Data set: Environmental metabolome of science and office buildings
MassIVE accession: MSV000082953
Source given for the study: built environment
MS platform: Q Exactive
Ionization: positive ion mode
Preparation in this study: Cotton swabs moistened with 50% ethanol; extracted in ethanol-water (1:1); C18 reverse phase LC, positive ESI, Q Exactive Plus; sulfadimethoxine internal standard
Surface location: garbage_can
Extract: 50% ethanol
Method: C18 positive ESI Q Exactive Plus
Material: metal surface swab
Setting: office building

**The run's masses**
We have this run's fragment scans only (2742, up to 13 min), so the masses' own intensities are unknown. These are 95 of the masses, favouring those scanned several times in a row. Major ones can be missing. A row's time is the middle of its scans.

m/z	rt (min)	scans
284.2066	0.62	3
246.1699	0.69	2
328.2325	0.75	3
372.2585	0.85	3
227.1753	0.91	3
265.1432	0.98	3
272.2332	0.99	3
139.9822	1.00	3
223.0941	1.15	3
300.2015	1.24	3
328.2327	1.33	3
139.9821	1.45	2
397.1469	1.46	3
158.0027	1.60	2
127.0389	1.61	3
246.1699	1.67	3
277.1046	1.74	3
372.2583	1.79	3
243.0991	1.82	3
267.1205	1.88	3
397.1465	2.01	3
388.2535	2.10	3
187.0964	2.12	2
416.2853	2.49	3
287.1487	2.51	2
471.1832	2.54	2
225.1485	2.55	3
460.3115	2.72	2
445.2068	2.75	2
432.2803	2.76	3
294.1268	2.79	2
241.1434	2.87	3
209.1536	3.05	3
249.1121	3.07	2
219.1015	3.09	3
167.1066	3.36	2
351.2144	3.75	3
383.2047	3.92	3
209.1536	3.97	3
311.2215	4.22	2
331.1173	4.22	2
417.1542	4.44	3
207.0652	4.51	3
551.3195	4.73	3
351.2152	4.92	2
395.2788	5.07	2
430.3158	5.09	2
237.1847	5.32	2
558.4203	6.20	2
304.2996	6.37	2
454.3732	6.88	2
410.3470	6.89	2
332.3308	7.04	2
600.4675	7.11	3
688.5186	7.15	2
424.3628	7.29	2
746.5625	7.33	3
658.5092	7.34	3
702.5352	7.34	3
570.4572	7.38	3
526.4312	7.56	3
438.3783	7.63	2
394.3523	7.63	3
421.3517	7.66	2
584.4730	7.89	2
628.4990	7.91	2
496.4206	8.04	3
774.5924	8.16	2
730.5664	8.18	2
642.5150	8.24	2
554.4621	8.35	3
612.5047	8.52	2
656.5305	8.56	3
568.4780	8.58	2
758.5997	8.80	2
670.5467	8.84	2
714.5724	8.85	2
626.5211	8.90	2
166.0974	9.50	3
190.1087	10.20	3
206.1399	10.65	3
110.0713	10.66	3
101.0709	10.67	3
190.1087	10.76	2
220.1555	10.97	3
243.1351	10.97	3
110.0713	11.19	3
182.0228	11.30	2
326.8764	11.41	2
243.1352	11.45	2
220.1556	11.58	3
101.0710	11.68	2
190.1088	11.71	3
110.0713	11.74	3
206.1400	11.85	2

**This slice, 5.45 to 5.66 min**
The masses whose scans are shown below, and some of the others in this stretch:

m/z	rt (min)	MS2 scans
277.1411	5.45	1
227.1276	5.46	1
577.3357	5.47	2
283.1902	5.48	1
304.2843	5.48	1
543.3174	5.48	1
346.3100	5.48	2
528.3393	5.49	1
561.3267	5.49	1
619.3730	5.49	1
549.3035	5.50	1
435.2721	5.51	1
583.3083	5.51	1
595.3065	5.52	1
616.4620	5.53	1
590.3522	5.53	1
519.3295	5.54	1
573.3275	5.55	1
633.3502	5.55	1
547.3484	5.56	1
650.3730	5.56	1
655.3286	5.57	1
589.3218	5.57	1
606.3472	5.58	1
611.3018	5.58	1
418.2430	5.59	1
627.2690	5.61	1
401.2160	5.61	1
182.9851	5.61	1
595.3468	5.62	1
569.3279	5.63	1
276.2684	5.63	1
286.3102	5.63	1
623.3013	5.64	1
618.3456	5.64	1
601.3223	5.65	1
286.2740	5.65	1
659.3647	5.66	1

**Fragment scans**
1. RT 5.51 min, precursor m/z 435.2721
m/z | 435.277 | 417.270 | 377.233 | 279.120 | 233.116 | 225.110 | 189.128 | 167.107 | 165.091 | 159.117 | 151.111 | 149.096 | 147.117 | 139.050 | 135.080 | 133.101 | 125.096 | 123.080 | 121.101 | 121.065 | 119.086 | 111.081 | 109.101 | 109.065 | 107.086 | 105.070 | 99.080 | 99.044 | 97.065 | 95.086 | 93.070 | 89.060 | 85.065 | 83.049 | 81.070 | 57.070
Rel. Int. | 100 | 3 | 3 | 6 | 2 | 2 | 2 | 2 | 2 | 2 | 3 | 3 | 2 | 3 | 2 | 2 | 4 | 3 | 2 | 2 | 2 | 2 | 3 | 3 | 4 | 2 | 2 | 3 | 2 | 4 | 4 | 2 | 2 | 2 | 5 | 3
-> Low-mass fragments fit 159.117 C12H15+, 151.111 C10H15O+, 149.096 C10H13O+, 147.117 C11H15+, 139.050 C6H7N2O2+, 135.080 C9H11O+, 133.101 C10H13+, 125.096 C8H13O+, 123.080 C8H11O+, 121.101 C9H13+, 121.065 C8H9O+, 119.086 C9H11+, 111.081 C7H11O+, 109.101 C8H13+, 109.065 C7H9O+, 107.086 C8H11+, 105.070 C8H9+, 99.080 C6H11O+, 99.044 C5H7O2+, 97.065 C6H9O+, 95.086 C7H11+, 93.070 C7H9+, 89.060 C4H9O2+, 85.065 C5H9O+, 83.049 C5H7O+, 81.070 C6H9+, 57.070 C4H9+. Often a marker: 89.060 (polyethylene glycol unit); isomers are possible.

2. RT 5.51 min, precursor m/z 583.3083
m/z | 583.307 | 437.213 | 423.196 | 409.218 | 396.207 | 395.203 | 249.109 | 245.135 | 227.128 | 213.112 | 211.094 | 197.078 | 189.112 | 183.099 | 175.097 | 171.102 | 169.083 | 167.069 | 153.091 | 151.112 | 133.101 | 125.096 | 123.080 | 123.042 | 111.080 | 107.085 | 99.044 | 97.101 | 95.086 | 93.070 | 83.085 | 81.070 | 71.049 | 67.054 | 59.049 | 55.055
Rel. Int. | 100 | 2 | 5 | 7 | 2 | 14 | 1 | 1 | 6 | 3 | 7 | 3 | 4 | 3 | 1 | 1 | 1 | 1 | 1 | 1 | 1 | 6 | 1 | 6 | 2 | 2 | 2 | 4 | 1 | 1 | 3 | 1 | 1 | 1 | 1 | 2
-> Best ion formula, uncertain: C28H48NaO11+. Estimated probability 0.57.
Peak formulas, by exact mass: 55.055: C4H7+ | 59.049: C3H7O+ | 67.054: C5H7+ | 71.049: C4H7O+ | 81.070: C6H9+ | 83.085: C6H11+ | 93.070: C7H9+ | 95.086: C7H11+ | 97.101: C7H13+ | 99.044: C5H7O2+ | 107.085: C8H11+ | 111.080: C7H11O+ | 123.042: C5H8NaO2+ | 123.080: C8H11O+ | 125.096: C8H13O+ | 133.101: C10H13+ | 151.112: C10H15O+ | 153.091: C9H13O2+ | 167.069: C7H12NaO3+ | 169.083: C7H14NaO3+ | 171.102: C9H15O3+ | 175.097: C8H15O4+ | 183.099: C8H16NaO3+ | 189.112: C9H17O4+ | 197.078: C8H14NaO4+ | 211.094: C9H16NaO4+ | 213.112: C11H17O4+ | 227.128: C12H19O4+ | 245.135: C10H22NaO5+ | 249.109: C12H18NaO4+ | 395.203: C19H32NaO7+ | 409.218: C20H34NaO7+ | 437.213: C21H34NaO8+ | 583.307: precursor

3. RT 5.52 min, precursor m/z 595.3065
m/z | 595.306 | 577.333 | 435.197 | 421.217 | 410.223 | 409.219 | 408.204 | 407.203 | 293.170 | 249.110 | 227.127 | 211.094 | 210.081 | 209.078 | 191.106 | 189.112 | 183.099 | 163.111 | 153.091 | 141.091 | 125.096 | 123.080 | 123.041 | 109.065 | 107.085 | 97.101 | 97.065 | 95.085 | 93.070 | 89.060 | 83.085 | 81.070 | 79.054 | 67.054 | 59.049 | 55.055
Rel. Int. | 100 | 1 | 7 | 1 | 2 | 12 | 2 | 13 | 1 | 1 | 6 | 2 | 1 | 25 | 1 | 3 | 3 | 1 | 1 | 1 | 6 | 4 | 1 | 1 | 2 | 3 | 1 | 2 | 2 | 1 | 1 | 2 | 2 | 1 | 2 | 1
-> Low-mass fragments fit 141.091 C8H13O2+, 125.096 C8H13O+, 123.080 C8H11O+, 109.065 C7H9O+, 107.085 C8H11+, 97.101 C7H13+, 95.085 C7H11+, 93.070 C7H9+, 83.085 C6H11+, 81.070 C6H9+, 79.054 C6H7+, 67.054 C5H7+, 59.049 C3H7O+, 55.055 C4H7+.

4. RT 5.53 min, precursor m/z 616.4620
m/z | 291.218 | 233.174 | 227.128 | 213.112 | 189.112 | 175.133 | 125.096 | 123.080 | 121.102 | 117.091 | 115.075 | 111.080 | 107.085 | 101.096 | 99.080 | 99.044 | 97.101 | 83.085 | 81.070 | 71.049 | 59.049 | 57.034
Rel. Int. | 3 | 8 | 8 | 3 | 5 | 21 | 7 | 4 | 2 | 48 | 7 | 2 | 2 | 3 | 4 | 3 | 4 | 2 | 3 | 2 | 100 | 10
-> [M+NH4]+ of C30H62O11, probably PPG (10), CC(O)COC(C)COC(C)COC(C)COC(C)COC(C)COC(C)COC(C)COC(C)COC(C)CO. Estimated probability 0.78.
Ranked candidates for C30H62O11 [M+NH4]+: PPG (10), CC(O)COC(C)COC(C)COC(C)COC(C)COC(C)COC(C)COC(C)COC(C)COC(C)CO, p=0.78 | CC(O)COC(C)COC(C)COC(C)COC(C)COCC(C)OCC(C)OCC(C)OCC(C)OCC(C)O, p=0.06 | not listed, p=0.16
Peak formulas, by exact mass: 57.034: C3H5O+ | 59.049: C3H7O+ | 99.080: C6H11O+ | 115.075: C6H11O2+ | 117.091: C6H13O2+ | 123.080: C8H11O+ | 125.096: C8H13O+ | 175.133: C9H19O3+ | 189.112: C9H17O4+ | 227.128: C12H19O4+ | 233.174: C12H25O4+

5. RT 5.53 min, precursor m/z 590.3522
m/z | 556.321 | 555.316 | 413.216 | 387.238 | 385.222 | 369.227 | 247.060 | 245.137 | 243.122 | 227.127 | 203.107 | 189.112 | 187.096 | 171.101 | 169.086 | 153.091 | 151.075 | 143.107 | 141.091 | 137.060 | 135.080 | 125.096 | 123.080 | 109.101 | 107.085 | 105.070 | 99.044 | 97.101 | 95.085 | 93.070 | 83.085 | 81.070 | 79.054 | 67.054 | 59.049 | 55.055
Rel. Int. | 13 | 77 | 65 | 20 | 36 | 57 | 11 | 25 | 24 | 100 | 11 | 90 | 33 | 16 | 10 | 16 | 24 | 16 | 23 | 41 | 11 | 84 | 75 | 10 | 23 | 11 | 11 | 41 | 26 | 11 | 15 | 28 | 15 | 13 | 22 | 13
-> Best ion formula, uncertain: C29H52NO11+. Estimated probability 0.67.
Peak formulas, by exact mass: 55.055: C4H7+ | 59.049: C3H7O+ | 67.054: C5H7+ | 79.054: C6H7+ | 81.070: C6H9+ | 83.085: C6H11+ | 93.070: C7H9+ | 95.085: C7H11+ | 97.101: C7H13+ | 99.044: C5H7O2+ | 105.070: C8H9+ | 107.085: C8H11+ | 109.101: C8H13+ | 123.080: C8H11O+ | 125.096: C8H13O+ | 135.080: C9H11O+ | 137.060: C8H9O2+ | 141.091: C8H13O2+ | 143.107: C8H15O2+ | 151.075: C9H11O2+ | 153.091: C9H13O2+ | 169.086: C9H13O3+ | 171.101: C9H15O3+ | 187.096: C9H15O4+ | 189.112: C9H17O4+ | 203.107: C13H15O2+ | 227.127: C12H19O4+ | 243.122: C12H19O5+ | 245.137: C12H21O5+ | 247.060: C13H11O5+ | 369.227: C20H33O6+ | 385.222: C20H33O7+ | 387.238: C20H35O7+ | 413.216: C21H33O8+ | 555.316: C29H47O10+ (H2O + NH3 lost)

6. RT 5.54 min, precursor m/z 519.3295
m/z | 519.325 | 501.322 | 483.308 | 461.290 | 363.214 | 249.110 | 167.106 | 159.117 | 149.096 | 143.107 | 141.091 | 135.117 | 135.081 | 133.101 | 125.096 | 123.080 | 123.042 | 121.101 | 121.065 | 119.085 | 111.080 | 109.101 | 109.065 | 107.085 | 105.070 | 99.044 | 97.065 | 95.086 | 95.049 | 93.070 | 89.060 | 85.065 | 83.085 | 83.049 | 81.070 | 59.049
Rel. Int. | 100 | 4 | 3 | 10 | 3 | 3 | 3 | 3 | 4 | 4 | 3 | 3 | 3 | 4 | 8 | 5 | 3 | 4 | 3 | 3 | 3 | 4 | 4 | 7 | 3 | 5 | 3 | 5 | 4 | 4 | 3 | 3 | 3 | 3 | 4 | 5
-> Mass differences fit 2 H2O to 483.308. Candidate ion formulas, none certain: C30H47O7+, score 0.67; C28H48NaO7+, score 0.25. The first would be C30H46O7 as [M+H]+. Assuming C30H47O7+: assigned ions: 501.322 C30H45O6+, 461.290 C27H41O6+, 167.106 C10H15O2+, 159.117 C12H15+, 149.096 C10H13O+, 143.107 C8H15O2+, 141.091 C8H13O2+, 135.117 C10H15+, 135.081 C9H11O+, 133.101 C10H13+, 125.096 C8H13O+, 123.080 C8H11O+, 121.101 C9H13+, 121.065 C8H9O+, 119.085 C9H11+, 111.080 C7H11O+, 109.101 C8H13+, 109.065 C7H9O+, 107.085 C8H11+, 105.070 C8H9+, 99.044 C5H7O2+, 97.065 C6H9O+, 95.086 C7H11+, 95.049 C6H7O+, 93.070 C7H9+, 85.065 C5H9O+, 83.085 C6H11+, 83.049 C5H7O+, 81.070 C6H9+, 59.049 C3H7O+.

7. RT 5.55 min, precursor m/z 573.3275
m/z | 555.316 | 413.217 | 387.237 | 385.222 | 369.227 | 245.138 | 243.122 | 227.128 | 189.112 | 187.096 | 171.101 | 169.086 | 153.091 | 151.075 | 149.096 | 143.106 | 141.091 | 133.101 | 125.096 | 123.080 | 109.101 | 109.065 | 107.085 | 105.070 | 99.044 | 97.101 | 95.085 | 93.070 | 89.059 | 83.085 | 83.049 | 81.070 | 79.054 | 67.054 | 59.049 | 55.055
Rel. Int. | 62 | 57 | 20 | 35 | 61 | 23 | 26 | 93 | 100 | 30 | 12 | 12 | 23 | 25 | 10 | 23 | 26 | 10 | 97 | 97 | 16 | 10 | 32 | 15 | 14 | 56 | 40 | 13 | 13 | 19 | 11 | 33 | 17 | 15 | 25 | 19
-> Best ion formula, uncertain: C29H49O11+. Another ion of the same compound would help confirm this. Estimated probability 0.64.
Peak formulas, by exact mass: 55.055: C4H7+ | 59.049: C3H7O+ | 67.054: C5H7+ | 79.054: C6H7+ | 81.070: C6H9+ | 83.049: C5H7O+ | 83.085: C6H11+ | 89.059: C4H9O2+ | 93.070: C7H9+ | 95.085: C7H11+ | 97.101: C7H13+ | 99.044: C5H7O2+ | 105.070: C8H9+ | 107.085: C8H11+ | 109.065: C7H9O+ | 109.101: C8H13+ | 123.080: C8H11O+ | 125.096: C8H13O+ | 133.101: C10H13+ | 141.091: C8H13O2+ | 143.106: C8H15O2+ | 149.096: C10H13O+ | 151.075: C9H11O2+ | 153.091: C9H13O2+ | 169.086: C9H13O3+ | 171.101: C9H15O3+ | 187.096: C9H15O4+ | 189.112: C9H17O4+ | 227.128: C12H19O4+ | 243.122: C12H19O5+ | 245.138: C12H21O5+ | 369.227: C20H33O6+ | 385.222: C20H33O7+ | 387.237: C20H35O7+ | 413.217: C21H33O8+ | 555.316: C29H47O10+ (H2O lost)

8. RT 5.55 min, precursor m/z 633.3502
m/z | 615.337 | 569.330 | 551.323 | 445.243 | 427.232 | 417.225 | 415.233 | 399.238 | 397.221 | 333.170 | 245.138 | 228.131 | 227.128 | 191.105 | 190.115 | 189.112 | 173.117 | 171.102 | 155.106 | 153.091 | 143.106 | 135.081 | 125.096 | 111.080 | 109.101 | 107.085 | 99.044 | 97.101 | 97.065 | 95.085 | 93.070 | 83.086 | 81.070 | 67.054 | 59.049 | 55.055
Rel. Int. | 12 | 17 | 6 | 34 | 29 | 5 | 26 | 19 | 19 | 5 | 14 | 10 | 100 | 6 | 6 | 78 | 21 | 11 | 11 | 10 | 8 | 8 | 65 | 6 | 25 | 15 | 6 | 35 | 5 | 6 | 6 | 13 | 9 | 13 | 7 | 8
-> Best ion formula, uncertain: C31H53O13+. Another ion of the same compound would help confirm this. Estimated probability 0.56.
Peak formulas, by exact mass: 55.055: C4H7+ | 59.049: C3H7O+ | 67.054: C5H7+ | 81.070: C6H9+ | 83.086: C6H11+ | 93.070: C7H9+ | 95.085: C7H11+ | 97.065: C6H9O+ | 97.101: C7H13+ | 99.044: C5H7O2+ | 107.085: C8H11+ | 109.101: C8H13+ | 111.080: C7H11O+ | 125.096: C8H13O+ | 135.081: C9H11O+ | 143.106: C8H15O2+ | 153.091: C9H13O2+ | 155.106: C9H15O2+ | 171.102: C9H15O3+ | 173.117: C9H17O3+ | 189.112: C9H17O4+ | 227.128: C12H19O4+ | 245.138: C12H21O5+ | 333.170: C19H25O5+ | 397.221: C21H33O7+ | 399.238: C21H35O7+ | 415.233: C21H35O8+ | 427.232: C22H35O8+ | 445.243: C22H37O9+ | 551.323: C30H47O9+ | 569.330: C30H49O10+ (CH2O2 + H2O lost) | 615.337: C31H51O12+ (H2O lost)

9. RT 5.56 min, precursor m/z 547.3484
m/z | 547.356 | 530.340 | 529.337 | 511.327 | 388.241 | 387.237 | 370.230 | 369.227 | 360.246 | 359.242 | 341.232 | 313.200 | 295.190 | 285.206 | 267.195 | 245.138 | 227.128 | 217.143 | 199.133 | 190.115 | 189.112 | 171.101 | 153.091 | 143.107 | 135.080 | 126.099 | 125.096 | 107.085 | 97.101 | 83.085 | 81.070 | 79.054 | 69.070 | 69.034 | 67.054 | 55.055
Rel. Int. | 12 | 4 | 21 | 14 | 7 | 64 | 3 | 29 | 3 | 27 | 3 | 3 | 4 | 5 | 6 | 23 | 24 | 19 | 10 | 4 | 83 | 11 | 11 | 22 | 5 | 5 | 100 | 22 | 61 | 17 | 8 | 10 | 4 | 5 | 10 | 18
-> Ion C28H51O10+, likely [M+H]+ of C28H50O10; structure open. Estimated probability 0.85.
Peak formulas, by exact mass: 55.055: C4H7+ | 67.054: C5H7+ | 69.034: C4H5O+ | 79.054: C6H7+ | 81.070: C6H9+ | 83.085: C6H11+ | 97.101: C7H13+ | 107.085: C8H11+ | 125.096: C8H13O+ | 135.080: C9H11O+ | 143.107: C8H15O2+ | 153.091: C9H13O2+ | 171.101: C9H15O3+ | 189.112: C9H17O4+ | 199.133: C11H19O3+ | 217.143: C11H21O4+ | 227.128: C12H19O4+ | 245.138: C12H21O5+ | 267.195: C16H27O3+ | 285.206: C16H29O4+ | 359.242: C19H35O6+ | 369.227: C20H33O6+ | 387.237: C20H35O7+ | 511.327: C28H47O8+ (2 H2O lost) | 529.337: C28H49O9+ (H2O lost)

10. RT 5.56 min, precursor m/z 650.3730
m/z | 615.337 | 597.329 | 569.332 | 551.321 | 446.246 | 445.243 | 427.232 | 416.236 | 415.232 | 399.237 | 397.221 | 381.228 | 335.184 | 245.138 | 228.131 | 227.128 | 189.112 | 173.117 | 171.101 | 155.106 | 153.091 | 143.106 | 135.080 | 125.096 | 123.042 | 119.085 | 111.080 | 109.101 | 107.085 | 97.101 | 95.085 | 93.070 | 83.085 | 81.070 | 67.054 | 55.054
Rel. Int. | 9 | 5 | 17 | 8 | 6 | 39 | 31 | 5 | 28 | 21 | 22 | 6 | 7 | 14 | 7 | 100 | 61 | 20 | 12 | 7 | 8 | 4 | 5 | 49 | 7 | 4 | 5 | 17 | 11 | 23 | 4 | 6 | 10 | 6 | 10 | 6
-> Best ion formula, uncertain: C31H56NO13+.
Peak formulas, by exact mass: 55.054: C4H7+ | 67.054: C5H7+ | 81.070: C6H9+ | 83.085: C6H11+ | 93.070: C7H9+ | 95.085: C7H11+ | 97.101: C7H13+ | 107.085: C8H11+ | 109.101: C8H13+ | 111.080: C7H11O+ | 119.085: C9H11+ | 125.096: C8H13O+ | 135.080: C9H11O+ | 143.106: C8H15O2+ | 153.091: C9H13O2+ | 155.106: C9H15O2+ | 171.101: C9H15O3+ | 173.117: C9H17O3+ | 189.112: C9H17O4+ | 227.128: C12H19O4+ | 245.138: C12H21O5+ | 381.228: C21H33O6+ | 397.221: C21H33O7+ | 399.237: C21H35O7+ | 415.232: C21H35O8+ | 427.232: C22H35O8+ | 445.243: C22H37O9+ | 551.321: C30H47O9+ | 569.332: C30H49O10+ | 597.329: C31H49O11+ (2 H2O + NH3 lost) | 615.337: C31H51O12+ (H2O + NH3 lost)

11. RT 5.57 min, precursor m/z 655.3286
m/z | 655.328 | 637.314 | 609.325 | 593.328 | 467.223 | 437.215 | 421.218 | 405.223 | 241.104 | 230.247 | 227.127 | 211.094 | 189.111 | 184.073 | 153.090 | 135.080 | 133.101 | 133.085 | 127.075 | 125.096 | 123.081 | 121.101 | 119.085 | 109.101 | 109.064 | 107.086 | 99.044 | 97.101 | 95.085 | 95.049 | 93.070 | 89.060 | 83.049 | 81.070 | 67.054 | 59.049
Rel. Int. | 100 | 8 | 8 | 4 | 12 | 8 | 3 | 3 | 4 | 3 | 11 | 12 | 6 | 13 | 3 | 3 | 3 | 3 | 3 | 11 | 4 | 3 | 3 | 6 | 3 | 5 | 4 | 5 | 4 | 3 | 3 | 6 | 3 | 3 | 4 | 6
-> Low-mass fragments fit 135.080 C9H11O+, 133.101 C10H13+, 127.075 C7H11O2+, 125.096 C8H13O+, 123.081 C8H11O+, 121.101 C9H13+, 119.085 C9H11+, 109.101 C8H13+, 109.064 C7H9O+, 107.086 C8H11+, 99.044 C5H7O2+, 97.101 C7H13+, 95.085 C7H11+, 95.049 C6H7O+, 93.070 C7H9+, 89.060 C4H9O2+, 83.049 C5H7O+, 81.070 C6H9+, 67.054 C5H7+, 59.049 C3H7O+. Often a marker: 89.060 (polyethylene glycol unit); isomers are possible.

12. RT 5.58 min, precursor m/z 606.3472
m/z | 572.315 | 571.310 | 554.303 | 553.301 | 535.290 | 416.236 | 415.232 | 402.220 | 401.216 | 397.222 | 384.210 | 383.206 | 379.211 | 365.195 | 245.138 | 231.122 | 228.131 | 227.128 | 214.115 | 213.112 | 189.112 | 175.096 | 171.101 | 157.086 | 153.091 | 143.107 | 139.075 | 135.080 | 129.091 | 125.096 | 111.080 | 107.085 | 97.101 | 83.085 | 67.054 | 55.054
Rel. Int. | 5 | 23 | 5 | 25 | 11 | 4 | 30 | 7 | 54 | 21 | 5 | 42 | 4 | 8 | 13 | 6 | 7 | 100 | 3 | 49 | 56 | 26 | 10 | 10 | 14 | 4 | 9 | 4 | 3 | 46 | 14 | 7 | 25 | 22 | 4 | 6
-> Best ion formula, uncertain: C29H52NO12+.
Peak formulas, by exact mass: 55.054: C4H7+ | 67.054: C5H7+ | 83.085: C6H11+ | 97.101: C7H13+ | 107.085: C8H11+ | 111.080: C7H11O+ | 125.096: C8H13O+ | 135.080: C9H11O+ | 139.075: C8H11O2+ | 153.091: C9H13O2+ | 157.086: C8H13O3+ | 171.101: C9H15O3+ | 175.096: C8H15O4+ | 189.112: C9H17O4+ | 213.112: C11H17O4+ | 227.128: C12H19O4+ | 231.122: C11H19O5+ | 245.138: C12H21O5+ | 383.206: C20H31O7+ | 397.222: C21H33O7+ | 401.216: C20H33O8+ | 415.232: C21H35O8+ | 535.290: C29H43O9+ | 553.301: C29H45O10+ (2 H2O + NH3 lost) | 571.310: C29H47O11+ (H2O + NH3 lost)

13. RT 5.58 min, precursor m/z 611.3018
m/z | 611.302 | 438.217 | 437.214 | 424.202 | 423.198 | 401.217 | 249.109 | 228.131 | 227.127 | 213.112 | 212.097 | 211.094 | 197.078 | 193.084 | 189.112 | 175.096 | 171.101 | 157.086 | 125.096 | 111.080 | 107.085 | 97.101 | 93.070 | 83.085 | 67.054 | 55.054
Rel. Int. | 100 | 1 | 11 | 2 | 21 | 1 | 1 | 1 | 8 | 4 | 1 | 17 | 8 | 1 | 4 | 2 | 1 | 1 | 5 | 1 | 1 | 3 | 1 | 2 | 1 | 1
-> Best ion formula, uncertain: C29H48NaO12+.
Peak formulas, by exact mass: 83.085: C6H11+ | 97.101: C7H13+ | 107.085: C8H11+ | 111.080: C7H11O+ | 125.096: C8H13O+ | 175.096: C8H15O4+ | 189.112: C9H17O4+ | 197.078: C8H14NaO4+ | 211.094: C9H16NaO4+ | 213.112: C11H17O4+ | 227.127: C12H19O4+ | 249.109: C12H18NaO4+ | 401.217: C20H33O8+ | 423.198: C20H32NaO8+ | 437.214: C21H34NaO8+ | 611.302: precursor

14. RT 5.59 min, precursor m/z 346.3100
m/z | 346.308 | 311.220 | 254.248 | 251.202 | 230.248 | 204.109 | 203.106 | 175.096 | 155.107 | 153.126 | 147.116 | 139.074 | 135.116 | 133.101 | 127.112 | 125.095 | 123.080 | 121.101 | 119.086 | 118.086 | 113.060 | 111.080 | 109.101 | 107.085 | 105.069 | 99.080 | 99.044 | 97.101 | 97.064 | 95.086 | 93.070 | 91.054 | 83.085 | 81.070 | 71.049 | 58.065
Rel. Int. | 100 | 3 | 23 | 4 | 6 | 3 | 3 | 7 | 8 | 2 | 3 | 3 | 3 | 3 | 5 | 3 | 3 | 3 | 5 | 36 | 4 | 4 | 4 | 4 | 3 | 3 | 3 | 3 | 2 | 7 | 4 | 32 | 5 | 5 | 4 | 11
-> Ion C23H40NO+, likely [M]+ of C23H40NO; structure open. Estimated probability 0.81. Class: Benzene and substituted derivatives. A better scan would help confirm this.
Ranked candidates for C23H40NO [M]+: CC(=O)CCCCCCCCCCCC[N+](C)(C)Cc1ccccc1, p=0.39 | not listed, p=0.61
Peak formulas, by exact mass: 58.065: C3H8N+ | 71.049: C4H7O+ | 81.070: C6H9+ | 83.085: C6H11+ | 91.054: C7H7+ | 93.070: C7H9+ | 95.086: C7H11+ | 97.064: C6H9O+ | 97.101: C7H13+ | 99.080: C6H11O+ | 105.069: C8H9+ | 107.085: C8H11+ | 109.101: C8H13+ | 111.080: C7H11O+ | 119.086: C9H11+ | 121.101: C9H13+ | 123.080: C8H11O+ | 125.095: C8H13O+ | 127.112: C8H15O+ | 133.101: C10H13+ | 135.116: C10H15+ | 147.116: C11H15+ | 153.126: C10H17O+ | 230.248: C14H32NO+ | 254.248: C16H32NO+ (C7H8 lost) | 346.308: precursor

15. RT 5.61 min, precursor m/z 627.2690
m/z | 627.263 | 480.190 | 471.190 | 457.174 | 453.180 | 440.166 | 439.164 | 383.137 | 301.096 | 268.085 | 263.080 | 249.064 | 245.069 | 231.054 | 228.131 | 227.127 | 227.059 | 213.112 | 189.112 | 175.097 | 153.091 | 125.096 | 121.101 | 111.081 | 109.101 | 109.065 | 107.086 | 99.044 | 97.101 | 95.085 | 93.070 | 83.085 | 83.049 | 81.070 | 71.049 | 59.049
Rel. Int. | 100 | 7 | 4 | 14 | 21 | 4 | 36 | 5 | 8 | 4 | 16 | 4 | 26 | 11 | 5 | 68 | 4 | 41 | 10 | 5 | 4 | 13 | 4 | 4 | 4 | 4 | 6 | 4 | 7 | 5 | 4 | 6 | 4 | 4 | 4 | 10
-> Low-mass fragments fit 125.096 C8H13O+, 121.101 C9H13+, 111.081 C7H11O+, 109.101 C8H13+, 109.065 C7H9O+, 107.086 C8H11+, 99.044 C5H7O2+, 97.101 C7H13+, 95.085 C7H11+, 93.070 C7H9+, 83.085 C6H11+, 83.049 C5H7O+, 81.070 C6H9+, 71.049 C4H7O+, 59.049 C3H7O+.

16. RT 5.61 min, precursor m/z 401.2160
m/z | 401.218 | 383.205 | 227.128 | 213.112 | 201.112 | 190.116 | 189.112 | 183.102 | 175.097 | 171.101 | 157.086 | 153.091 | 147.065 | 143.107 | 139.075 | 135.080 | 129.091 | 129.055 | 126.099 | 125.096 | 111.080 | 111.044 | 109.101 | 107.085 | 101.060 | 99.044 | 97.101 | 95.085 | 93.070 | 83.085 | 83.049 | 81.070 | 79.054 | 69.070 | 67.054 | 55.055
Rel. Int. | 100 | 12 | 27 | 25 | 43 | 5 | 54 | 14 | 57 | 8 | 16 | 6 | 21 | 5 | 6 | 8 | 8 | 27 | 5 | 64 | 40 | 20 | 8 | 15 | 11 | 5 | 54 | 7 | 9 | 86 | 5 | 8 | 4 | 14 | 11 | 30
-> Best ion formula, uncertain: C20H33O8+. Estimated probability 0.70.
Peak formulas, by exact mass: 55.055: C4H7+ | 67.054: C5H7+ | 69.070: C5H9+ | 79.054: C6H7+ | 81.070: C6H9+ | 83.049: C5H7O+ | 83.085: C6H11+ | 93.070: C7H9+ | 95.085: C7H11+ | 97.101: C7H13+ | 99.044: C5H7O2+ | 101.060: C5H9O2+ | 107.085: C8H11+ | 109.101: C8H13+ | 111.044: C6H7O2+ | 111.080: C7H11O+ | 125.096: C8H13O+ | 129.055: C6H9O3+ | 129.091: C7H13O2+ | 135.080: C9H11O+ | 139.075: C8H11O2+ | 143.107: C8H15O2+ | 147.065: C6H11O4+ | 153.091: C9H13O2+ | 157.086: C8H13O3+ | 171.101: C9H15O3+ | 175.097: C8H15O4+ | 183.102: C10H15O3+ | 189.112: C9H17O4+ | 201.112: C10H17O4+ | 213.112: C11H17O4+ | 227.128: C12H19O4+ | 401.218: precursor

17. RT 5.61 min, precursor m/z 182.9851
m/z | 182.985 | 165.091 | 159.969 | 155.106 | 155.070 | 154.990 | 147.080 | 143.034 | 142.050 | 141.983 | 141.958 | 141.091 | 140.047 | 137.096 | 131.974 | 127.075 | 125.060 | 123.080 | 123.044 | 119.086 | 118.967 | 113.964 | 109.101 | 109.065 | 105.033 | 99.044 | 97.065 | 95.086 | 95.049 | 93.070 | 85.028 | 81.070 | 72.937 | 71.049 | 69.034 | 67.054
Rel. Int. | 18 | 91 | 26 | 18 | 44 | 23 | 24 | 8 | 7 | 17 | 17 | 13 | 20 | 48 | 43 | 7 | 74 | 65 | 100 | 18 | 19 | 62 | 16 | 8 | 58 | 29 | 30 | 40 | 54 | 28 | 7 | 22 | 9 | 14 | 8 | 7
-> Probably not a sample metabolite as such: iron adduct ion, FeC5H7N2O2+. A better scan would help confirm this. Estimated probability 0.92.

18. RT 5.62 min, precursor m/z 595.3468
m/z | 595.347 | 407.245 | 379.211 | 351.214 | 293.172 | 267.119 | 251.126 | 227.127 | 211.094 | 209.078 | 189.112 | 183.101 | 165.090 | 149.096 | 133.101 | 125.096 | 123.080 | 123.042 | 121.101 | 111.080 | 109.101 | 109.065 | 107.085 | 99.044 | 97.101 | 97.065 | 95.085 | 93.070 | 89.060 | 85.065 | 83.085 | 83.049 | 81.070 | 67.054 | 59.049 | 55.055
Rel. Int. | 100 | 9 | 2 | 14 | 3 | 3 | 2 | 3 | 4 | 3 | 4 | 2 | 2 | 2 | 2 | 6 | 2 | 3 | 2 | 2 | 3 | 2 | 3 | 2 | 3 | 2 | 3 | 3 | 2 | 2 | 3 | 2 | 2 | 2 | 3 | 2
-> Best ion formula, uncertain: C30H52NaO10+. Another ion of the same compound would help confirm this. Estimated probability 0.51.
Peak formulas, by exact mass: 55.055: C4H7+ | 59.049: C3H7O+ | 67.054: C5H7+ | 81.070: C6H9+ | 83.049: C5H7O+ | 83.085: C6H11+ | 85.065: C5H9O+ | 89.060: C4H9O2+ | 93.070: C7H9+ | 95.085: C7H11+ | 97.065: C6H9O+ | 97.101: C7H13+ | 99.044: C5H7O2+ | 107.085: C8H11+ | 109.065: C7H9O+ | 109.101: C8H13+ | 111.080: C7H11O+ | 121.101: C9H13+ | 123.042: C5H8NaO2+ | 123.080: C8H11O+ | 125.096: C8H13O+ | 133.101: C10H13+ | 149.096: C10H13O+ | 165.090: C10H13O2+ | 183.101: C10H15O3+ | 189.112: C9H17O4+ | 209.078: C9H14NaO4+ | 211.094: C9H16NaO4+ | 227.127: C12H19O4+ | 251.126: C12H20NaO4+ | 293.172: C15H26NaO4+ | 351.214: C18H32NaO5+ | 379.211: C21H31O6+ | 595.347: precursor

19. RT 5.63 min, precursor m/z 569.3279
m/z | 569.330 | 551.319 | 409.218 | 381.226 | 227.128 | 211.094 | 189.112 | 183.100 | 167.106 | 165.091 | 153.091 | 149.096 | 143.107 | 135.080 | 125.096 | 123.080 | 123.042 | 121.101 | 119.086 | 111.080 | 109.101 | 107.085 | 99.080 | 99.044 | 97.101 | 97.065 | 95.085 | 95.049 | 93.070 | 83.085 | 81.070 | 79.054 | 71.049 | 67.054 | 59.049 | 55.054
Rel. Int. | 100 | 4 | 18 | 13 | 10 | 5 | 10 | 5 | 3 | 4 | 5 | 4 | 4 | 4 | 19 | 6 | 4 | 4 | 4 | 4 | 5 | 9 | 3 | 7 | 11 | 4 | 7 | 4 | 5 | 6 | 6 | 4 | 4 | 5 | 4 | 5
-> Best ion formula, uncertain: C28H50NaO10+.
Peak formulas, by exact mass: 55.054: C4H7+ | 59.049: C3H7O+ | 67.054: C5H7+ | 71.049: C4H7O+ | 79.054: C6H7+ | 81.070: C6H9+ | 83.085: C6H11+ | 93.070: C7H9+ | 95.049: C6H7O+ | 95.085: C7H11+ | 97.065: C6H9O+ | 97.101: C7H13+ | 99.044: C5H7O2+ | 99.080: C6H11O+ | 107.085: C8H11+ | 109.101: C8H13+ | 111.080: C7H11O+ | 119.086: C9H11+ | 121.101: C9H13+ | 123.042: C5H8NaO2+ | 123.080: C8H11O+ | 125.096: C8H13O+ | 135.080: C9H11O+ | 143.107: C8H15O2+ | 149.096: C10H13O+ | 153.091: C9H13O2+ | 165.091: C10H13O2+ | 167.106: C10H15O2+ | 189.112: C9H17O4+ | 211.094: C9H16NaO4+ | 227.128: C12H19O4+ | 409.218: C20H34NaO7+ | 551.319: C28H48NaO9+ (H2O lost) | 569.330: precursor

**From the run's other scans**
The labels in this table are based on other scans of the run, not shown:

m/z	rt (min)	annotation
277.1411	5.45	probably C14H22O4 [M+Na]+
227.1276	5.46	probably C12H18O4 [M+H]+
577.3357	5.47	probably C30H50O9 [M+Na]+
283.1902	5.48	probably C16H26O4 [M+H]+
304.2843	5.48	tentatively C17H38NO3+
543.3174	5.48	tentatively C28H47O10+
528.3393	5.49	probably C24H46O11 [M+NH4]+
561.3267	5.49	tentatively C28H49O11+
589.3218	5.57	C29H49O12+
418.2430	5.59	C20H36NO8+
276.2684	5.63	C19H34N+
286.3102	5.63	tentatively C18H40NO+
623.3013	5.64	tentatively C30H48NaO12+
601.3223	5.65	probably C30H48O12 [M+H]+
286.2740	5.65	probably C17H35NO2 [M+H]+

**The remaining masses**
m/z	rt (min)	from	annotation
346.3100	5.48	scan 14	probably C23H40NO [M]+
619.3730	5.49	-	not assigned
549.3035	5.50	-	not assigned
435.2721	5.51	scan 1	not assigned
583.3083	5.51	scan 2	tentatively C28H48NaO11+
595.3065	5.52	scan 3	not assigned
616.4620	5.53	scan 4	likely PPG (10), C30H62O11 [M+NH4]+, usually a lab contaminant
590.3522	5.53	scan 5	tentatively C29H52NO11+
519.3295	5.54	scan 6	not assigned
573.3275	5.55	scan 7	tentatively C29H49O11+
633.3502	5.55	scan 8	tentatively C31H53O13+
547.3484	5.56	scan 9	probably C28H50O10 [M+H]+
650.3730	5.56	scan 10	tentatively C31H56NO13+
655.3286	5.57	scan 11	not assigned
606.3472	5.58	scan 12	tentatively C29H52NO12+
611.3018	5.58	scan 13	tentatively C29H48NaO12+
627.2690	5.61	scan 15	not assigned
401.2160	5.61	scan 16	tentatively C20H33O8+
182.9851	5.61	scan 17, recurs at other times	probably an iron adduct ion (perhaps background, or a peak's tail)
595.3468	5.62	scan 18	tentatively C30H52NaO10+
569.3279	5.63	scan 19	tentatively C28H50NaO10+
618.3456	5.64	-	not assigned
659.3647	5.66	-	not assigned